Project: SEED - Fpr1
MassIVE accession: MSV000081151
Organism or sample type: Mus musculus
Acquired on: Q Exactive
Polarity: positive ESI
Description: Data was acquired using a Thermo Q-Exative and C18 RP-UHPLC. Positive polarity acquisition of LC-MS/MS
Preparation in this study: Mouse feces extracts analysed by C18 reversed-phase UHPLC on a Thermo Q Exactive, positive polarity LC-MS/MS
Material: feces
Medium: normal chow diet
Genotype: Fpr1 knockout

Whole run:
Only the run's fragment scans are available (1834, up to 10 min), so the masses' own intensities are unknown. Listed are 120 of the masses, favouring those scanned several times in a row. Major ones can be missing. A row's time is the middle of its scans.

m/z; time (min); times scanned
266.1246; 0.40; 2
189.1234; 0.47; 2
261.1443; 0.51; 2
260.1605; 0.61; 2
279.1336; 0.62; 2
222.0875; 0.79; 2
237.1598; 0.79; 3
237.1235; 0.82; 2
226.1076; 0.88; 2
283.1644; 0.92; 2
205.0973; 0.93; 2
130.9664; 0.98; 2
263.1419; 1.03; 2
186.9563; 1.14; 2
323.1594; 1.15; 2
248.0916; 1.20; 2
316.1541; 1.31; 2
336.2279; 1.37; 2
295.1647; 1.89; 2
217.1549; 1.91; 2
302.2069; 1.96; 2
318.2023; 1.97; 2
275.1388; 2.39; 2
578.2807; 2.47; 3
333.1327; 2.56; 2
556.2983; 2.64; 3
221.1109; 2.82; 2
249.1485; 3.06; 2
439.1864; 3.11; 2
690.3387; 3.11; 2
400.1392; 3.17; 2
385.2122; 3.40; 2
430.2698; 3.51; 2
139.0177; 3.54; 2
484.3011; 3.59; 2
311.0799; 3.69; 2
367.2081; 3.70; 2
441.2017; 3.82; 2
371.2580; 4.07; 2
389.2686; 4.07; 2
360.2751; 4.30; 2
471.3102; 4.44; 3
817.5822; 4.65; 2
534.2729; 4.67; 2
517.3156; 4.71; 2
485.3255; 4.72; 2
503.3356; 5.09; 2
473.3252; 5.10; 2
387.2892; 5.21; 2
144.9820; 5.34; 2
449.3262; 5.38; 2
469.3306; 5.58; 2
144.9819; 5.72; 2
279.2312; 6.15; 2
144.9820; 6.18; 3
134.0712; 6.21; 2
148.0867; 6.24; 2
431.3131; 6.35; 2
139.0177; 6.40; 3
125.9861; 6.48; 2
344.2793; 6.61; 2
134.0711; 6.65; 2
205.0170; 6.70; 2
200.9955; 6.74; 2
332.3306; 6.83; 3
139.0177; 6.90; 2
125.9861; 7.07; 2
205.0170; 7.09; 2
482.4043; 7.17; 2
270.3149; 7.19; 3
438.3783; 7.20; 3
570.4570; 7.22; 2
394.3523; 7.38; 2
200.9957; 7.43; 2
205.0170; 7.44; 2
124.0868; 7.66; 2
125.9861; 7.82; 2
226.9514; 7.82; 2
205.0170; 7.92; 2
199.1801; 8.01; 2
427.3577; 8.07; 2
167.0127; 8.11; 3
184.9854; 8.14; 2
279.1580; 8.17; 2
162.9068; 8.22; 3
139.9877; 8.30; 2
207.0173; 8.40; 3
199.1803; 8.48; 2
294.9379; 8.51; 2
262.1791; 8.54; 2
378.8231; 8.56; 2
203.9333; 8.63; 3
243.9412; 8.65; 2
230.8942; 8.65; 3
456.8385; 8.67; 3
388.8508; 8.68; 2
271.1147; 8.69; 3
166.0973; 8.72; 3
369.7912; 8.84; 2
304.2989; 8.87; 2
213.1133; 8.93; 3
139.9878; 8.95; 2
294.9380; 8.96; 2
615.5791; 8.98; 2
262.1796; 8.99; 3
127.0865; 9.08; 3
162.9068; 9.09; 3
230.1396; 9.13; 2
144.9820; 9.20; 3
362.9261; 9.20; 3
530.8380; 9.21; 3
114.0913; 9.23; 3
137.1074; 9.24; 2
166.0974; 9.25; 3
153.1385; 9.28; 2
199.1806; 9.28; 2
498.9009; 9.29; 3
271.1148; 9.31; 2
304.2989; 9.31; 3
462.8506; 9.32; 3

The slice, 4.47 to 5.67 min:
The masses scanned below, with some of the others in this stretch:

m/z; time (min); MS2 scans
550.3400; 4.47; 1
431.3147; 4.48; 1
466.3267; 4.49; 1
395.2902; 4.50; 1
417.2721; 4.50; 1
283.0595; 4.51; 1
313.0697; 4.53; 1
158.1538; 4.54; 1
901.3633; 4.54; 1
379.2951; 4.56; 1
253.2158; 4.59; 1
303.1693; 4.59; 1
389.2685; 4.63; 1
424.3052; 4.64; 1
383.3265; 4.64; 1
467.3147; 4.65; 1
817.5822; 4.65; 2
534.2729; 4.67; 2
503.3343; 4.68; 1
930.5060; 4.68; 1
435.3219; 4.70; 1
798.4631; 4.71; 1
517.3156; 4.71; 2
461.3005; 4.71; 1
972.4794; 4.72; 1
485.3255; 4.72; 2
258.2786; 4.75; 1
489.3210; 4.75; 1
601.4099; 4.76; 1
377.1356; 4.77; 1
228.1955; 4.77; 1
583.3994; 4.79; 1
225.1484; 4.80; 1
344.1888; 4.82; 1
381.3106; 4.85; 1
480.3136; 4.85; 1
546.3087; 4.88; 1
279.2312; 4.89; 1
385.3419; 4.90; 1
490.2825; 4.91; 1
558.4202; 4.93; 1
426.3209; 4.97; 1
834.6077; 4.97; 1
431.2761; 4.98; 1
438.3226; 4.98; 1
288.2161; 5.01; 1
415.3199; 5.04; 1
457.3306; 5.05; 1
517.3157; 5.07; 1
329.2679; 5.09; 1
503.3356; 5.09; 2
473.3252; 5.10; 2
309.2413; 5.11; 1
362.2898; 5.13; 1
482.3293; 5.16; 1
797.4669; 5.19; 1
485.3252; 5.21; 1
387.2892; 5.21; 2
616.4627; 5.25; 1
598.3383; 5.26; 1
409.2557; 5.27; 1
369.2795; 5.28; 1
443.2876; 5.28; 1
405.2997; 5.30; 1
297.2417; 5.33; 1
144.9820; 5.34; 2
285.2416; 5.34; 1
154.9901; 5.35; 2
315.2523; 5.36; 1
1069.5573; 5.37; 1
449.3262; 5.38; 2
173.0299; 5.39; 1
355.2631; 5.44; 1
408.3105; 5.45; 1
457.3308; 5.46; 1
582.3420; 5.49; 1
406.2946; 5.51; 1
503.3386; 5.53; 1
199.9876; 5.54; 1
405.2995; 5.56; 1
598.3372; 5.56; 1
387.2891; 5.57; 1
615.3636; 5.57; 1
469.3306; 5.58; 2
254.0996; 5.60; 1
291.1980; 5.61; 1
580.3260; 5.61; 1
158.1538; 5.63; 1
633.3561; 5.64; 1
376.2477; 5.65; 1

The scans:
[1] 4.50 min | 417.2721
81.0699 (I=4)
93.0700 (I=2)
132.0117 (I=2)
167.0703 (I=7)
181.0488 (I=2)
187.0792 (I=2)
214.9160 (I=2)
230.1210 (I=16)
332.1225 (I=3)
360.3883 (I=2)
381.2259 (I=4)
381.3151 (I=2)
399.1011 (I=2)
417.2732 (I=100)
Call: Composition C22H38N2NaO4+; not identified further. This ion alone may not settle the call.

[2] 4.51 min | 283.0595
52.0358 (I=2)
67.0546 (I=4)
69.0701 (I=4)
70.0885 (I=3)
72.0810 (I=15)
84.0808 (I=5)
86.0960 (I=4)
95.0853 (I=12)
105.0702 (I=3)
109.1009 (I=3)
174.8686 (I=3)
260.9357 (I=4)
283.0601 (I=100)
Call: Low-mass fragments fit 105.0702 C8H9+, 95.0853 C7H11+, 86.0960 C5H12N+, 84.0808 C5H10N+, 72.0810 C4H10N+, 69.0701 C5H9+, 67.0546 C5H7+. Often a marker: 86.0960 (leucine or isoleucine immonium), 84.0808 (lysine or pipecolate immonium); isomers are possible. Candidate ion formulas, none certain: C8H15N2O7S+ 0.47.

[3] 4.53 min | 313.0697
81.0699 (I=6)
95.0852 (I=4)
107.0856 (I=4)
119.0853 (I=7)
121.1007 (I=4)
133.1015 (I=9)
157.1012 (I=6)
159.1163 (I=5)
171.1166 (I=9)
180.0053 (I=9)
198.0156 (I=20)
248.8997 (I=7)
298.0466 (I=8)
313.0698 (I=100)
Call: Low-mass fragments fit 157.1012 C12H13+, 119.0853 C9H11+, 107.0856 C8H11+, 95.0852 C7H11+, 81.0699 C6H9+.

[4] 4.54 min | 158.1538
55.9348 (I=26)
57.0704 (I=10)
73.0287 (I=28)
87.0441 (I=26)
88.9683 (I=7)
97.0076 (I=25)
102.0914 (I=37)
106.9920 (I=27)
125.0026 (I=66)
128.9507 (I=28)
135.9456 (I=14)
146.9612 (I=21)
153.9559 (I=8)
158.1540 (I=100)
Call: Likely formula C9H19NO ([M+H]+, ion C9H20NO+). Much of the strong signal is not assigned to this ion.

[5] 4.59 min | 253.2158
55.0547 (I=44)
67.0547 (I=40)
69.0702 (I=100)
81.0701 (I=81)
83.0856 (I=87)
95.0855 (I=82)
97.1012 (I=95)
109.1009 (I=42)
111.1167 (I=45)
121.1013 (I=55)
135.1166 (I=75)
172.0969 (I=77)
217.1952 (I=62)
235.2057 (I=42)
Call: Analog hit: FA 16:1 | [M+H]+ | delta -2.0157 | -H2. That gives C16H28O2 ([M+H]+). Probably two fewer hydrogens (one more ring or double bond); the site is not known. Treat the relationship as a lead only.
Assigned peaks: 55.0547 = C4H7+; 67.0547 = C5H7+; 69.0702 = C5H9+; 81.0701 = C6H9+; 83.0856 = C6H11+; 95.0855 = C7H11+; 97.1012 = C7H13+; 109.1009 = C8H13+; 111.1167 = C8H15+; 121.1013 = C9H13+; 135.1166 = C10H15+; 217.1952 = C16H25+; 235.2057 = C16H27O+

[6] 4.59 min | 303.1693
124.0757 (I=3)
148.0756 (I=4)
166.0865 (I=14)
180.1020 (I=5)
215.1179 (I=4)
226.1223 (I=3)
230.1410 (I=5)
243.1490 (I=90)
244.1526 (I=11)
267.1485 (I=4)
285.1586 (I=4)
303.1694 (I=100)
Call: Tentatively CCC1=C(C)C(=O)NC1=Cc1[nH]c(C)c(CCC(=O)O)c1C or a related isomer (C17H22N2O3, [M+H]+). Likely class: Tetrapyrroles and derivatives.
Candidates for C17H22N2O3 [M+H]+, with the chance of each: CCC1=C(C)C(=O)NC1=Cc1[nH]c(C)c(CCC(=O)O)c1C, p=29%; CCC1=C(CC)C(=Cc2[nH]cc(CCC(=O)O)c2C)NC1=O, p=5%; CCC1=C(C)C(=O)NC1=Cc1cc(C)c(CCCC(=O)O)[nH]1, p=4%; something else, p=62%
Assigned peaks: 148.0756 = C9H10NO+; 166.0865 = C9H12NO2+; 180.1020 = C10H14NO2+; 215.1179 = C13H15N2O+; 243.1490 = C15H19N2O+; 267.1485 = C17H19N2O+; 285.1586 = C17H21N2O2+; 303.1694 = C17H23N2O3+ (precursor)

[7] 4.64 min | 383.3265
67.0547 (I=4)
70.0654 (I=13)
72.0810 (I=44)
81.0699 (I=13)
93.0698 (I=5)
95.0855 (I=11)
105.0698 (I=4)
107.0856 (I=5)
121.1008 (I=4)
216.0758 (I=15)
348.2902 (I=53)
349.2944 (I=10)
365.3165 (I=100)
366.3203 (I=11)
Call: Likely formula C22H42N2O3 ([M+H]+, ion C22H43N2O3+).
Assigned peaks: 70.0654 = C4H8N+; 72.0810 = C4H10N+; 81.0699 = C6H9+; 93.0698 = C7H9+; 95.0855 = C7H11+; 107.0856 = C8H11+; 121.1008 = C9H13+; 348.2902 = C22H38NO2+; 365.3165 = C22H41N2O2+

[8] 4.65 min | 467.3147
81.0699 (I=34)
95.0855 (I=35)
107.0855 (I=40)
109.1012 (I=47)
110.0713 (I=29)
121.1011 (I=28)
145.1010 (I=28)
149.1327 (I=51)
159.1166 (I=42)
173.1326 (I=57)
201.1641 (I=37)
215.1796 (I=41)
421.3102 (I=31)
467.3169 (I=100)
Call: Composition C30H43O4+; not identified further.
Assigned peaks: 81.0699 = C6H9+; 95.0855 = C7H11+; 107.0855 = C8H11+; 109.1012 = C8H13+; 121.1011 = C9H13+; 145.1010 = C11H13+; 149.1327 = C11H17+; 159.1166 = C12H15+; 173.1326 = C13H17+; 201.1641 = C15H21+; 215.1796 = C16H23+; 421.3102 = C29H41O2+; 467.3169 = C30H43O4+ (precursor)

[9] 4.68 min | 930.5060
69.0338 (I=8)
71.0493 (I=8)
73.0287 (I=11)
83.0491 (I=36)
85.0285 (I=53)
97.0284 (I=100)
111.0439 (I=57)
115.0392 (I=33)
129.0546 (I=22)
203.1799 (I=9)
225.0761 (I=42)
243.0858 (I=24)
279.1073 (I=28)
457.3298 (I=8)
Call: Likely formula C46H72O18 ([M+NH4]+, ion C46H76NO18+). Likely class: Prenol lipids.
Candidates for C46H72O18 [M+NH4]+, with the chance of each: CC1OC(OC2C(OC(=O)C34CCC(C)(C)CC3C3=CCC5C6(C)CC(O)C(O)C(C)(C(=O)O)C6CCC5(C)C3(C)CC4)OCC(O)C2O)C(O)C(O)C1OC1OCC(O)C(O)C1O, p=22%; something else, p=78%
Assigned peaks: 69.0338 = C4H5O+; 71.0493 = C4H7O+; 73.0287 = C3H5O2+; 83.0491 = C5H7O+; 85.0285 = C4H5O2+; 97.0284 = C5H5O2+; 111.0439 = C6H7O2+; 115.0392 = C5H7O3+; 129.0546 = C6H9O3+; 203.1799 = C15H23+; 225.0761 = C11H13O5+; 243.0858 = C11H15O6+; 279.1073 = C11H19O8+; 457.3298 = C29H45O4+

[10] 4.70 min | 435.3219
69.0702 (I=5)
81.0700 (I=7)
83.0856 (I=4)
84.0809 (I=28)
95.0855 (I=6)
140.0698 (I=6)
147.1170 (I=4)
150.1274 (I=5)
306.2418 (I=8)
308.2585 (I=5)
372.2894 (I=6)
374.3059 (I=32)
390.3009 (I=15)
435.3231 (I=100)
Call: Tentative composition C25H43N2O4+.
Assigned peaks: 69.0702 = C5H9+; 81.0700 = C6H9+; 83.0856 = C6H11+; 84.0809 = C5H10N+; 95.0855 = C7H11+; 140.0698 = C7H10NO2+; 147.1170 = C11H15+; 150.1274 = C10H16N+; 306.2418 = C19H32NO2+; 308.2585 = C19H34NO2+; 372.2894 = C24H38NO2+; 374.3059 = C24H40NO2+; 390.3009 = C24H40NO3+; 435.3231 = C25H43N2O4+ (precursor)

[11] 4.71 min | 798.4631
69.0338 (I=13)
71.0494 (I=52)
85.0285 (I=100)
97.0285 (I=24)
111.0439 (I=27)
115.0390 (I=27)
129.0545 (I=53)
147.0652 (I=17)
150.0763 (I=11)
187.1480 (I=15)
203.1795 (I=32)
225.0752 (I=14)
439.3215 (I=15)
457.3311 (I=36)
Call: Likely formula C41H64O14 ([M+NH4]+, ion C41H68NO14+).
Candidates for C41H64O14 [M+NH4]+, with the chance of each: CC1OC(OC2C(OC(=O)C34CCC(C)(C)CC3C3=CCC5C6(C)CC(O)C(O)C(C)(C(=O)O)C6CCC5(C)C3(C)CC4)OCC(O)C2O)C(O)C(O)C1O (in silico), p=12%; something else, p=88%
Assigned peaks: 69.0338 = C4H5O+; 71.0494 = C4H7O+; 85.0285 = C4H5O2+; 97.0285 = C5H5O2+; 111.0439 = C6H7O2+; 115.0390 = C5H7O3+; 129.0545 = C6H9O3+; 147.0652 = C6H11O4+; 150.0763 = C5H12NO4+; 187.1480 = C14H19+; 203.1795 = C15H23+; 225.0752 = C11H13O5+; 439.3215 = C29H43O3+; 457.3311 = C29H45O4+

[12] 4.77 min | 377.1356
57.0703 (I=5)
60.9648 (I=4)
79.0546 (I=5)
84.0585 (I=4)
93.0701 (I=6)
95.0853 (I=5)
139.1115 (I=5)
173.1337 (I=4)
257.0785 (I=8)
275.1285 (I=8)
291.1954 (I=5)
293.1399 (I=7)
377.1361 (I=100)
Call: Tentatively isoxanthohumol, COc1cc(O)c(CC=C(C)C)c2c1C(=O)CC(c1ccc(O)cc1)O2 or a related isomer (C21H22O5, [M+Na]+). Likely class: Flavonoids.
Candidates for C21H22O5 [M+Na]+, with the chance of each: isoxanthohumol, COc1cc(O)c(CC=C(C)C)c2c1C(=O)CC(c1ccc(O)cc1)O2, p=33%; something else, p=67%
Assigned peaks: 57.0703 = C4H9+; 79.0546 = C6H7+; 93.0701 = C7H9+; 95.0853 = C7H11+; 139.1115 = C9H15O+; 257.0785 = C13H14NaO4+; 275.1285 = C16H19O4+; 377.1361 = C21H22NaO5+ (precursor)

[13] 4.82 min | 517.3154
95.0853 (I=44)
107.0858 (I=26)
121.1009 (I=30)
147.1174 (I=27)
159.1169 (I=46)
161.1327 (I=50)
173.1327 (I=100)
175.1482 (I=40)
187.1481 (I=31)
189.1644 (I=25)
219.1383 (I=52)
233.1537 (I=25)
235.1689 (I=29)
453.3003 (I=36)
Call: Likely formula C30H44O7 ([M+H]+, ion C30H45O7+).
Assigned peaks: 95.0853 = C7H11+; 107.0858 = C8H11+; 121.1009 = C9H13+; 147.1174 = C11H15+; 159.1169 = C12H15+; 161.1327 = C12H17+; 173.1327 = C13H17+; 175.1482 = C13H19+; 187.1481 = C14H19+; 189.1644 = C14H21+; 219.1383 = C14H19O2+; 233.1537 = C15H21O2+; 235.1689 = C15H23O2+; 453.3003 = C29H41O4+

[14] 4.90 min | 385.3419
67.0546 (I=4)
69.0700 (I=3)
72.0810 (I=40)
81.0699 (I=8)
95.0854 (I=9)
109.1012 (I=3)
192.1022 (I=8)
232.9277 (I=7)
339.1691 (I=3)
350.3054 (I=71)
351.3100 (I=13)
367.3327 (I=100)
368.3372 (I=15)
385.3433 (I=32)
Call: Likely formula C22H44N2O3 ([M+H]+, ion C22H45N2O3+).
Assigned peaks: 72.0810 = C4H10N+; 81.0699 = C6H9+; 95.0854 = C7H11+; 350.3054 = C22H40NO2+; 367.3327 = C22H43N2O2+; 385.3433 = C22H45N2O3+ (precursor)

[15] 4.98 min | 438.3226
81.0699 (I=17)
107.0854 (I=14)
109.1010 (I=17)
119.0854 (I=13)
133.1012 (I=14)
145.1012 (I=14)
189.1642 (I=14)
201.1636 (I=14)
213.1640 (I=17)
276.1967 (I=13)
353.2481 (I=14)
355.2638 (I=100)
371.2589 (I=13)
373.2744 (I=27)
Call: Tentative composition C25H44NO5+.
Candidates for C25H43NO5 [M+H]+, with the chance of each: CONC1CCC2(C)C(C1)CC(O)C1C2CC(O)C2(C)C(C(C)CCC(=O)O)CCC12, p=17%; something else, p=83%
Assigned peaks: 81.0699 = C6H9+; 107.0854 = C8H11+; 109.1010 = C8H13+; 119.0854 = C9H11+; 133.1012 = C10H13+; 145.1012 = C11H13+; 189.1642 = C14H21+; 201.1636 = C15H21+; 213.1640 = C16H21+; 276.1967 = C17H26NO2+; 353.2481 = C24H33O2+; 355.2638 = C24H35O2+; 371.2589 = C24H35O3+; 373.2744 = C24H37O3+

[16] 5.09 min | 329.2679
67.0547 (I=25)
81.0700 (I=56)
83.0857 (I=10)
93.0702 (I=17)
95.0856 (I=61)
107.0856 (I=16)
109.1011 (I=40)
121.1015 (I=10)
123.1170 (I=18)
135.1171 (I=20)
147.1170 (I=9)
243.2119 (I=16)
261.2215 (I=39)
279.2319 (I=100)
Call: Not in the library, but it fragments like 8-hydroxy-8-(3-octyloxiran-2-yl)octanoic acid (CCCCCCCCC1OC1C(O)CCCCCCC(=O)O) offset by +14.0157 = +CH2. Ion C19H37O4+, neutral C19H36O4. The formula is firmer than the structure.
Assigned peaks: 81.0700 = C6H9+; 83.0857 = C6H11+; 93.0702 = C7H9+; 95.0856 = C7H11+; 107.0856 = C8H11+; 109.1011 = C8H13+; 121.1015 = C9H13+; 123.1170 = C9H15+; 135.1171 = C10H15+; 147.1170 = C11H15+; 243.2119 = C18H27+; 261.2215 = C18H29O+; 279.2319 = C18H31O2+

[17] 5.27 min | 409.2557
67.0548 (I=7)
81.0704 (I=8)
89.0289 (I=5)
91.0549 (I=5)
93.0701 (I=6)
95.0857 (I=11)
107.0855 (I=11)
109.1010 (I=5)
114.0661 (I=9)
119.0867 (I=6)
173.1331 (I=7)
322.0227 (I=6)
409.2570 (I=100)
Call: Likely formula C21H38O6 ([M+Na]+, ion C21H38NaO6+). This ion alone may not settle the call.
Assigned peaks: 67.0548 = C5H7+; 81.0704 = C6H9+; 91.0549 = C7H7+; 93.0701 = C7H9+; 95.0857 = C7H11+; 107.0855 = C8H11+; 109.1010 = C8H13+; 173.1331 = C13H17+; 409.2570 = C21H38NaO6+ (precursor)

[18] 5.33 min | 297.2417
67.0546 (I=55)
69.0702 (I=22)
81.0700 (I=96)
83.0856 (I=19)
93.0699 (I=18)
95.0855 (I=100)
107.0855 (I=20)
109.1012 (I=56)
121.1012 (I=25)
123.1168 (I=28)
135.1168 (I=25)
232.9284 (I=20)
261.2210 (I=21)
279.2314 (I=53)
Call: Tentatively the lipid FA 18:1;O2 (C18H34O4, [M+H-H2O]+).
Assigned peaks: 67.0546 = C5H7+; 69.0702 = C5H9+; 81.0700 = C6H9+; 83.0856 = C6H11+; 93.0699 = C7H9+; 95.0855 = C7H11+; 107.0855 = C8H11+; 109.1012 = C8H13+; 121.1012 = C9H13+; 123.1168 = C9H15+; 135.1168 = C10H15+; 261.2210 = C18H29O+; 279.2314 = C18H31O2+

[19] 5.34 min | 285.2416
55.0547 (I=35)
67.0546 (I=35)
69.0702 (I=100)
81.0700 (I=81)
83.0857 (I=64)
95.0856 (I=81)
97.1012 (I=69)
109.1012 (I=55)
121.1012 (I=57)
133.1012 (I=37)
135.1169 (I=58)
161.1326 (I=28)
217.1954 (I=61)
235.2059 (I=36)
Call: Composition C17H33O3+; not identified further. Likely class: Fatty Acyls.
Assigned peaks: 55.0547 = C4H7+; 67.0546 = C5H7+; 69.0702 = C5H9+; 81.0700 = C6H9+; 83.0857 = C6H11+; 95.0856 = C7H11+; 97.1012 = C7H13+; 109.1012 = C8H13+; 121.1012 = C9H13+; 133.1012 = C10H13+; 135.1169 = C10H15+; 217.1954 = C16H25+; 235.2059 = C16H27O+

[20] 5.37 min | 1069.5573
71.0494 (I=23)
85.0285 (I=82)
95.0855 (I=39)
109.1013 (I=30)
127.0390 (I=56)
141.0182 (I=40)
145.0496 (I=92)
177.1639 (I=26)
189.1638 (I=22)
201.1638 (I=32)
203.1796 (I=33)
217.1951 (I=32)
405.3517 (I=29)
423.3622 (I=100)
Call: [M+H]+ of C54H84O21: Soyasaponin bg, CC1=C(O)C(=O)CC(OC2CC(C)(C)CC3C4=CCC5C6(C)CCC(OC7OC(C(=O)O)C(O)C(O)C7OC7OC(CO)C(O)C(O)C7OC7OC(C)C(O)C(O)C7O)C(C)(CO)C6CCC5(C)C4(C)CCC23C)O1, or an isomer much like it.
Candidates, with the chance of each: Soyasaponin bg, CC1=C(O)C(=O)CC(OC2CC(C)(C)CC3C4=CCC5C6(C)CCC(OC7OC(C(=O)O)C(O)C(O)C7OC7OC(CO)C(O)C(O)C7OC7OC(C)C(O)C(O)C7O)C(C)(CO)C6CCC5(C)C4(C)CCC23C)O1 as [M+H]+, p=21%; Primulic acid, CC1OC(OC2C(OC3CCC4(C)C(CCC5(C)C4CC=C4C6CC(C)(C)CCC6(CO)C(O)CC45C)C3(C)C)OC(C(=O)O)C(OC3OC(COC4OC(CO)C(O)C(O)C4O)C(O)C(O)C3O)C2O)C(O)C(O)C1O as [M+H-2H2O]+, p=3%; something else, p=76%
Assigned peaks: 71.0494 = C4H7O+; 85.0285 = C4H5O2+; 95.0855 = C7H11+; 109.1013 = C8H13+; 127.0390 = C6H7O3+; 141.0182 = C6H5O4+; 145.0496 = C6H9O4+; 177.1639 = C13H21+; 189.1638 = C14H21+; 201.1638 = C15H21+; 203.1796 = C15H23+; 217.1951 = C16H25+; 405.3517 = C30H45+; 423.3622 = C30H47O+

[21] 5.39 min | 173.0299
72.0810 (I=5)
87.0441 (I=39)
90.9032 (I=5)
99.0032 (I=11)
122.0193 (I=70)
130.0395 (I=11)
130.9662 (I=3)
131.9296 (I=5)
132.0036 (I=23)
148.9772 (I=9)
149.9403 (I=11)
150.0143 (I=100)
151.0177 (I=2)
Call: Not annotated.

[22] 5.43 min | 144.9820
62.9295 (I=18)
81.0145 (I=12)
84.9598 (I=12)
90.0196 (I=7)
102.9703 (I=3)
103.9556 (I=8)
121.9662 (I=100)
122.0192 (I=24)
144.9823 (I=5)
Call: Reads as inorganic or metal-containing ion.

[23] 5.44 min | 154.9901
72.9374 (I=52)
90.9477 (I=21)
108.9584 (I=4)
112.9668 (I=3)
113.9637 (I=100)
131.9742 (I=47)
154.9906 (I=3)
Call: Reads as inorganic or metal-containing ion.

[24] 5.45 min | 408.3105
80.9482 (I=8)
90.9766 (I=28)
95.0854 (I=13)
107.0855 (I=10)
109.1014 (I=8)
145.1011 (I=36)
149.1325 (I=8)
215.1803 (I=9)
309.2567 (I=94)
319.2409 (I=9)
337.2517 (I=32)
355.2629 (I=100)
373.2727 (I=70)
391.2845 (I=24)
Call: Composition C24H42NO4+; not identified further. Likely class: Steroids and steroid derivatives.
Assigned peaks: 95.0854 = C7H11+; 107.0855 = C8H11+; 109.1014 = C8H13+; 145.1011 = C11H13+; 149.1325 = C11H17+; 215.1803 = C16H23+; 309.2567 = C23H33+; 319.2409 = C24H31+; 337.2517 = C24H33O+; 355.2629 = C24H35O2+; 373.2727 = C24H37O3+; 391.2845 = C24H39O4+

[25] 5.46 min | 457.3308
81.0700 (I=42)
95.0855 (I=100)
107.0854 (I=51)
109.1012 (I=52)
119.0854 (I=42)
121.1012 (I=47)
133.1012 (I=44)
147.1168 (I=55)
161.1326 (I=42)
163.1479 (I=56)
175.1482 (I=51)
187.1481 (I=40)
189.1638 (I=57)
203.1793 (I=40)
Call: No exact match. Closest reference: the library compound, CC(=CCCC(C)C1CCC2(C)C3=CCC4C(C)(C)C(=O)CCC4(C)C3CCC12C)C(=O)O ([M+H]+ 455.3520), shifted by +1.9793 (+O -CH2). So [M+H]+ of C29H44O4. The link is tentative.
Assigned peaks: 81.0700 = C6H9+; 95.0855 = C7H11+; 107.0854 = C8H11+; 109.1012 = C8H13+; 119.0854 = C9H11+; 121.1012 = C9H13+; 133.1012 = C10H13+; 147.1168 = C11H15+; 161.1326 = C12H17+; 163.1479 = C12H19+; 175.1482 = C13H19+; 187.1481 = C14H19+; 189.1638 = C14H21+; 203.1793 = C15H23+

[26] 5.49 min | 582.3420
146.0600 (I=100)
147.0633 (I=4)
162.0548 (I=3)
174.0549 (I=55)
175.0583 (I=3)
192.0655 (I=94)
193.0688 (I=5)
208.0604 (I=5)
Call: Tentative composition C34H48NO7+.
Assigned peaks: 146.0600 = C9H8NO+; 174.0549 = C10H8NO2+; 192.0655 = C10H10NO3+; 208.0604 = C10H10NO4+

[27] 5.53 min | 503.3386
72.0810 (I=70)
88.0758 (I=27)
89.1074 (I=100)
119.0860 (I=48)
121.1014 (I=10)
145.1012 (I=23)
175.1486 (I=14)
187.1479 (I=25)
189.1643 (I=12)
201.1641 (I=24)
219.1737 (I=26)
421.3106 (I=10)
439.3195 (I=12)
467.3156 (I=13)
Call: Tentative composition C30H47O6+. A better scan would help confirm this.
Assigned peaks: 119.0860 = C9H11+; 121.1014 = C9H13+; 145.1012 = C11H13+; 175.1486 = C13H19+; 187.1479 = C14H19+; 189.1643 = C14H21+; 201.1641 = C15H21+; 219.1737 = C15H23O+; 421.3106 = C29H41O2+; 439.3195 = C29H43O3+; 467.3156 = C30H43O4+

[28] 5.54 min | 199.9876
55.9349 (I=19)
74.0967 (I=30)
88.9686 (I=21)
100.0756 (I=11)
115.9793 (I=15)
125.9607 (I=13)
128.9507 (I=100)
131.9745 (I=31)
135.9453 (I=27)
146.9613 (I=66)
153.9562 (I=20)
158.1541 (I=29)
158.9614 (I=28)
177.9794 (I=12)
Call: Reads as inorganic or metal-containing ion.

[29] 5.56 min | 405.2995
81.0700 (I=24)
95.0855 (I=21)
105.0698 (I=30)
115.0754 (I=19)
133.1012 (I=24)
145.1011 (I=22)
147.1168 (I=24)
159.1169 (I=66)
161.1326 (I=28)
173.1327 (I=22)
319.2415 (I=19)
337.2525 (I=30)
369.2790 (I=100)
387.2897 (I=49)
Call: Likely formula C25H40O4 ([M+H]+, ion C25H41O4+).
Candidates for C25H40O4 [M+H]+, with the chance of each: COC(=O)CCC(C)C1CCC2C3C(=O)CC4CC(O)CCC4(C)C3CCC12C, p=24%; COC(=O)CCC(C)C1CCC2C3CC(=O)C4CC(O)CCC4(C)C3CCC12C, p=8%; something else, p=68%
Assigned peaks: 81.0700 = C6H9+; 95.0855 = C7H11+; 105.0698 = C8H9+; 115.0754 = C6H11O2+; 133.1012 = C10H13+; 145.1011 = C11H13+; 147.1168 = C11H15+; 159.1169 = C12H15+; 161.1326 = C12H17+; 173.1327 = C13H17+; 319.2415 = C24H31+; 337.2525 = C24H33O+; 369.2790 = C25H37O2+; 387.2897 = C25H39O3+

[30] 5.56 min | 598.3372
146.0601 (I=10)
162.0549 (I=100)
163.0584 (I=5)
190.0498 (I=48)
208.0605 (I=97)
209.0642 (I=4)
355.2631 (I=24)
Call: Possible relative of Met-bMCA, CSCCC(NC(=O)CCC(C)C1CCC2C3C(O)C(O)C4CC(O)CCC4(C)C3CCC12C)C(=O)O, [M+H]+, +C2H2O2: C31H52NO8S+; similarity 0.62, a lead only.

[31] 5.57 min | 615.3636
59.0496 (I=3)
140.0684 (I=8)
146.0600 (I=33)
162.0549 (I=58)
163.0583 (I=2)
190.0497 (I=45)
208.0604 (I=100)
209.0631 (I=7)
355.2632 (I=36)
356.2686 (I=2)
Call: Tentative composition C34H51N2O8+.
Assigned peaks: 146.0600 = C9H8NO+; 162.0549 = C9H8NO2+; 190.0497 = C10H8NO3+; 208.0604 = C10H10NO4+; 355.2632 = C24H35O2+

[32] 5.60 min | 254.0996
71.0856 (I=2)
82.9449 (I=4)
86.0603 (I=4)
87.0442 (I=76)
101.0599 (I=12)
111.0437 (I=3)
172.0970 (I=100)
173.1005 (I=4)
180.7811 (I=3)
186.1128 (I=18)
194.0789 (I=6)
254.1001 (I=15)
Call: Tentatively 2-[acetyl(2-acetyloxyethyl)amino]ethyl acetate, CC(=O)OCCN(CCOC(C)=O)C(C)=O (C10H17NO5, [M+Na]+).
Candidates for C10H17NO5 [M+Na]+, with the chance of each: 2-[acetyl(2-acetyloxyethyl)amino]ethyl acetate, CC(=O)OCCN(CCOC(C)=O)C(C)=O, p=65%; something else, p=35%
Assigned peaks: 86.0603 = C4H8NO+; 87.0442 = C4H7O2+; 101.0599 = C5H9O2+; 172.0970 = C8H14NO3+; 186.1128 = C9H16NO3+; 194.0789 = C8H13NNaO3+; 254.1001 = C10H17NNaO5+ (precursor)

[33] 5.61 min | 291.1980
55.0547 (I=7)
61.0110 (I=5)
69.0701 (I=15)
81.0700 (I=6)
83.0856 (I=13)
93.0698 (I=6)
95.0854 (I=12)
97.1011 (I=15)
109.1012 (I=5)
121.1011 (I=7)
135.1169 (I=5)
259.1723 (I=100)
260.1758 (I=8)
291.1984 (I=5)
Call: Mass differences fit CH4O to 259.1723. Low-mass fragments fit 97.1011 C7H13+, 83.0856 C6H11+, 81.0700 C6H9+, 69.0701 C5H9+, 55.0547 C4H7+. Candidate ion formulas, none certain: C15H31O3S+ 0.35.

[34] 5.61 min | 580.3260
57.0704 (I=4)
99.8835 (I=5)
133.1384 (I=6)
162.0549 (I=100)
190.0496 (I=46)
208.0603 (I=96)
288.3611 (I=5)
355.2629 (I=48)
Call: Candidate ion formulas, none certain: C34H46NO7+ 0.76. If C34H46NO7+: peaks explained: 355.2629 C24H35O2+, 208.0603 C10H10NO4+, 190.0496 C10H8NO3+, 162.0549 C9H8NO2+, 57.0704 C4H9+.

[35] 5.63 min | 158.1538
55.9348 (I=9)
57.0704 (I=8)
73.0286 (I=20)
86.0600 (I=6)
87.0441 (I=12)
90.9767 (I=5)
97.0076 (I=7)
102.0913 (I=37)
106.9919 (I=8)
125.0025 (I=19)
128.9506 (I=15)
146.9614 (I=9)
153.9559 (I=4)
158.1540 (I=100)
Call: Likely formula C9H19NO ([M+H]+, ion C9H20NO+).

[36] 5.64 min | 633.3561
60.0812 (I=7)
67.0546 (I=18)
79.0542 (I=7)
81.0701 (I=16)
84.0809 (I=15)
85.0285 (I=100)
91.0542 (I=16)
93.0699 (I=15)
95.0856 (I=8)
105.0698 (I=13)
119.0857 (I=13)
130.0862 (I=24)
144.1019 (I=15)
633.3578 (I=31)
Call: Low-mass fragments fit 144.1019 C7H14NO2+, 130.0862 C6H12NO2+, 119.0857 C9H11+, 105.0698 C8H9+, 95.0856 C7H11+, 93.0699 C7H9+, 91.0542 C7H7+, 85.0285 C4H5O2+, 84.0809 C5H10N+, 81.0701 C6H9+, 79.0542 C6H7+, 67.0546 C5H7+, 60.0812 C3H10N+. Often a marker: 91.0542 (benzyl or tropylium), 85.0285 (the acylcarnitine marker), 84.0809 (lysine or pipecolate immonium); isomers are possible. Candidate ion formulas, none certain: C34H53N2O7S+ 0.29.

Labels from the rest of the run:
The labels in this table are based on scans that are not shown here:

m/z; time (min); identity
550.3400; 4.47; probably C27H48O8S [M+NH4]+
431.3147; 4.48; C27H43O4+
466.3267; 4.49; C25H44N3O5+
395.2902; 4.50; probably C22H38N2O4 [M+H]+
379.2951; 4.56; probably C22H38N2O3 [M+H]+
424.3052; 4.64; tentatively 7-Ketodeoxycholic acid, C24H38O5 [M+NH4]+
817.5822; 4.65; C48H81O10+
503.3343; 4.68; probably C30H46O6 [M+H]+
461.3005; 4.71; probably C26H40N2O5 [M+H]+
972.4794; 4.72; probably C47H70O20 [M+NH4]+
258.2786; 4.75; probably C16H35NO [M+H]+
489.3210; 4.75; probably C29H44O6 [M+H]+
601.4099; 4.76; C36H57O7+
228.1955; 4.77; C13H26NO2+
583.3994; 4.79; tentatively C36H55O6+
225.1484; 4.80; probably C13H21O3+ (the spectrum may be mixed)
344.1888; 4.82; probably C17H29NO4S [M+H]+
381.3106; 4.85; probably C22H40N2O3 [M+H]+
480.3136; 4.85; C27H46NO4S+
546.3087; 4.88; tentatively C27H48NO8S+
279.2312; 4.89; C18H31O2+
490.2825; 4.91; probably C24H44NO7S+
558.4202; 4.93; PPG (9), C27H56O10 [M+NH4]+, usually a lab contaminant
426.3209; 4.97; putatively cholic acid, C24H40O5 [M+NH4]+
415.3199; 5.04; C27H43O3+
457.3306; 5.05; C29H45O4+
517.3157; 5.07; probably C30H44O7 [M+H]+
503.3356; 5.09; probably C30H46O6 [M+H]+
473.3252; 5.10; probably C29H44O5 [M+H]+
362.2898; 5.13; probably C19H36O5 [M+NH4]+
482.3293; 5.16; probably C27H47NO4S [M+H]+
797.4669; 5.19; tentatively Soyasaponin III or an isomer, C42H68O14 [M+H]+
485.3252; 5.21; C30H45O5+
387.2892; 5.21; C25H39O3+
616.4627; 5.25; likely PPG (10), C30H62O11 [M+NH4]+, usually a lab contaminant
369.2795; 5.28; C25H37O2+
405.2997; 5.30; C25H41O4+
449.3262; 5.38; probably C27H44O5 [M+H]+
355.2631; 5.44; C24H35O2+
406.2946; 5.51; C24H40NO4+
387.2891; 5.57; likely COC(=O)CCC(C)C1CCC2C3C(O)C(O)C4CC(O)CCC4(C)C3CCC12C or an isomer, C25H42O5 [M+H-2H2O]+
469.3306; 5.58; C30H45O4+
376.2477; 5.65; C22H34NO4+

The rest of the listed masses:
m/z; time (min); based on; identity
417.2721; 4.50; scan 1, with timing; probably [M+Na]+ of the molecule that gives 395.2902 (C22H38N2O4)
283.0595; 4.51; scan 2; not assigned
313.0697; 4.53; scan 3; not assigned
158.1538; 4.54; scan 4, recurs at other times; probably C9H19NO [M+H]+ (the spectrum may be mixed) (perhaps background, or a peak's tail)
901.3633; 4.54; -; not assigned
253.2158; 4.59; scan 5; probably C16H28O2 [M+H]+
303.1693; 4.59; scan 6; tentatively CCC1=C(C)C(=O)NC1=Cc1[nH]c(C)c(CCC(=O)O)c1C or an isomer, C17H22N2O3 [M+H]+
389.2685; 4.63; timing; probably [M+H-H2O]+ of the molecule that gives 424.3052 (tentatively 7-Ketodeoxycholic acid)
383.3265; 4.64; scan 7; probably C22H42N2O3 [M+H]+
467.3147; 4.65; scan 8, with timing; probably [M+H-2H2O]+ of the molecule that gives 503.3343 (C30H46O6)
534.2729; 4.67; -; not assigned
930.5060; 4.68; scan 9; probably C46H72O18 [M+NH4]+
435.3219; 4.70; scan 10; tentatively C25H43N2O4+
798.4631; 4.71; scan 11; probably C41H64O14 [M+NH4]+
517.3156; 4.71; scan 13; probably C30H44O7 [M+H]+
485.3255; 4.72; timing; probably [M+H-H2O]+ of the molecule that gives 503.3343 (C30H46O6)
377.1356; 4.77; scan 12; tentatively isoxanthohumol or an isomer, C21H22O5 [M+Na]+
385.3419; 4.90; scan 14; probably C22H44N2O3 [M+H]+
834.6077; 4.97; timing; probably [2M+NH4]+ of the molecule that gives 426.3209 (putatively cholic acid)
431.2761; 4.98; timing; probably [M+Na]+ of the molecule that gives 426.3209 (putatively cholic acid)
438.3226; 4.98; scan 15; tentatively C25H44NO5+
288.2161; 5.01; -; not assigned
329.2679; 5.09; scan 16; C19H37O4+
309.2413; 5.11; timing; probably [M+H-2H2O]+ of the molecule that gives 362.2898 (C19H36O5)
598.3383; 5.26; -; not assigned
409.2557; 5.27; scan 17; probably C21H38O6 [M+Na]+
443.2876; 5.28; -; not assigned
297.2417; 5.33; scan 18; tentatively FA 18:1;O2, C18H34O4 [M+H-H2O]+
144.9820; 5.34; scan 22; probably an inorganic or metal-containing ion
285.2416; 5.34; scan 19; C17H33O3+
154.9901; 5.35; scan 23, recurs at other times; probably an inorganic or metal-containing ion (perhaps background, or a peak's tail)
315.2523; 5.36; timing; probably [M+H]+ of the molecule that gives 297.2417 (tentatively FA 18:1;O2)
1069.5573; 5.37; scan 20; Soyasaponin bg or an isomer, C54H84O21 [M+H]+
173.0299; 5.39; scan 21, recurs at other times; not assigned (perhaps background, or a peak's tail)
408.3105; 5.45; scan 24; C24H42NO4+
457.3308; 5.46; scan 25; probably C29H44O4 [M+H]+
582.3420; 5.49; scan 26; tentatively C34H48NO7+
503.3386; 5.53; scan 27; tentatively C30H47O6+
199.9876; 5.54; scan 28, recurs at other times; probably an inorganic or metal-containing ion (perhaps background, or a peak's tail)
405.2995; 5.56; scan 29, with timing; probably [M+H-H2O]+ of the molecule that gives 387.2891 (C25H42O5)
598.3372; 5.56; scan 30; not assigned
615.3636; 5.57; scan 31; tentatively C34H51N2O8+
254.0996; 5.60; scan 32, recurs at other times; tentatively 2-[acetyl(2-acetyloxyethyl)amino]ethyl acetate, C10H17NO5 [M+Na]+, usually a lab contaminant (perhaps background, or a peak's tail)
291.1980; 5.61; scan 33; not assigned
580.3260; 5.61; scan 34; not assigned
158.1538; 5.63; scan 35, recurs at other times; probably C9H19NO [M+H]+ (perhaps background, or a peak's tail)
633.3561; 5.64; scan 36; not assigned

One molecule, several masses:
- At 4.50 min, 2 masses probably come from one molecule, C22H38N2O4: 395.2902 [M+H]+ and 417.2721 [M+Na]+.
- At 4.64 min, 2 masses probably come from one molecule, tentatively 7-Ketodeoxycholic acid (C24H38O5): 424.3052 [M+NH4]+ and 389.2685 [M+H-H2O]+.
- At 4.68 min, 3 masses probably come from one molecule, C30H46O6: 503.3343 [M+H]+, 485.3255 [M+H-H2O]+ and 467.3147 [M+H-2H2O]+.
- At 4.97 min, 3 masses probably come from one molecule, putatively cholic acid (C24H40O5): 426.3209 [M+NH4]+, 431.2761 [M+Na]+ and 834.6077 [2M+NH4]+.
- At 5.13 min, 2 masses probably come from one molecule, C19H36O5: 362.2898 [M+NH4]+ and 309.2413 [M+H-2H2O]+.
- At 5.33 min, 2 masses probably come from one molecule, tentatively FA 18:1;O2 (C18H34O4): 297.2417 [M+H-H2O]+ and 315.2523 [M+H]+.
- At 5.57 min, 2 masses probably come from one molecule, likely COC(=O)CCC(C)C1CCC2C3C(O)C(O)C4CC(O)CCC4(C)C3CCC12C or an isomer (C25H42O5): 387.2891 [M+H-2H2O]+ and 405.2995 [M+H-H2O]+.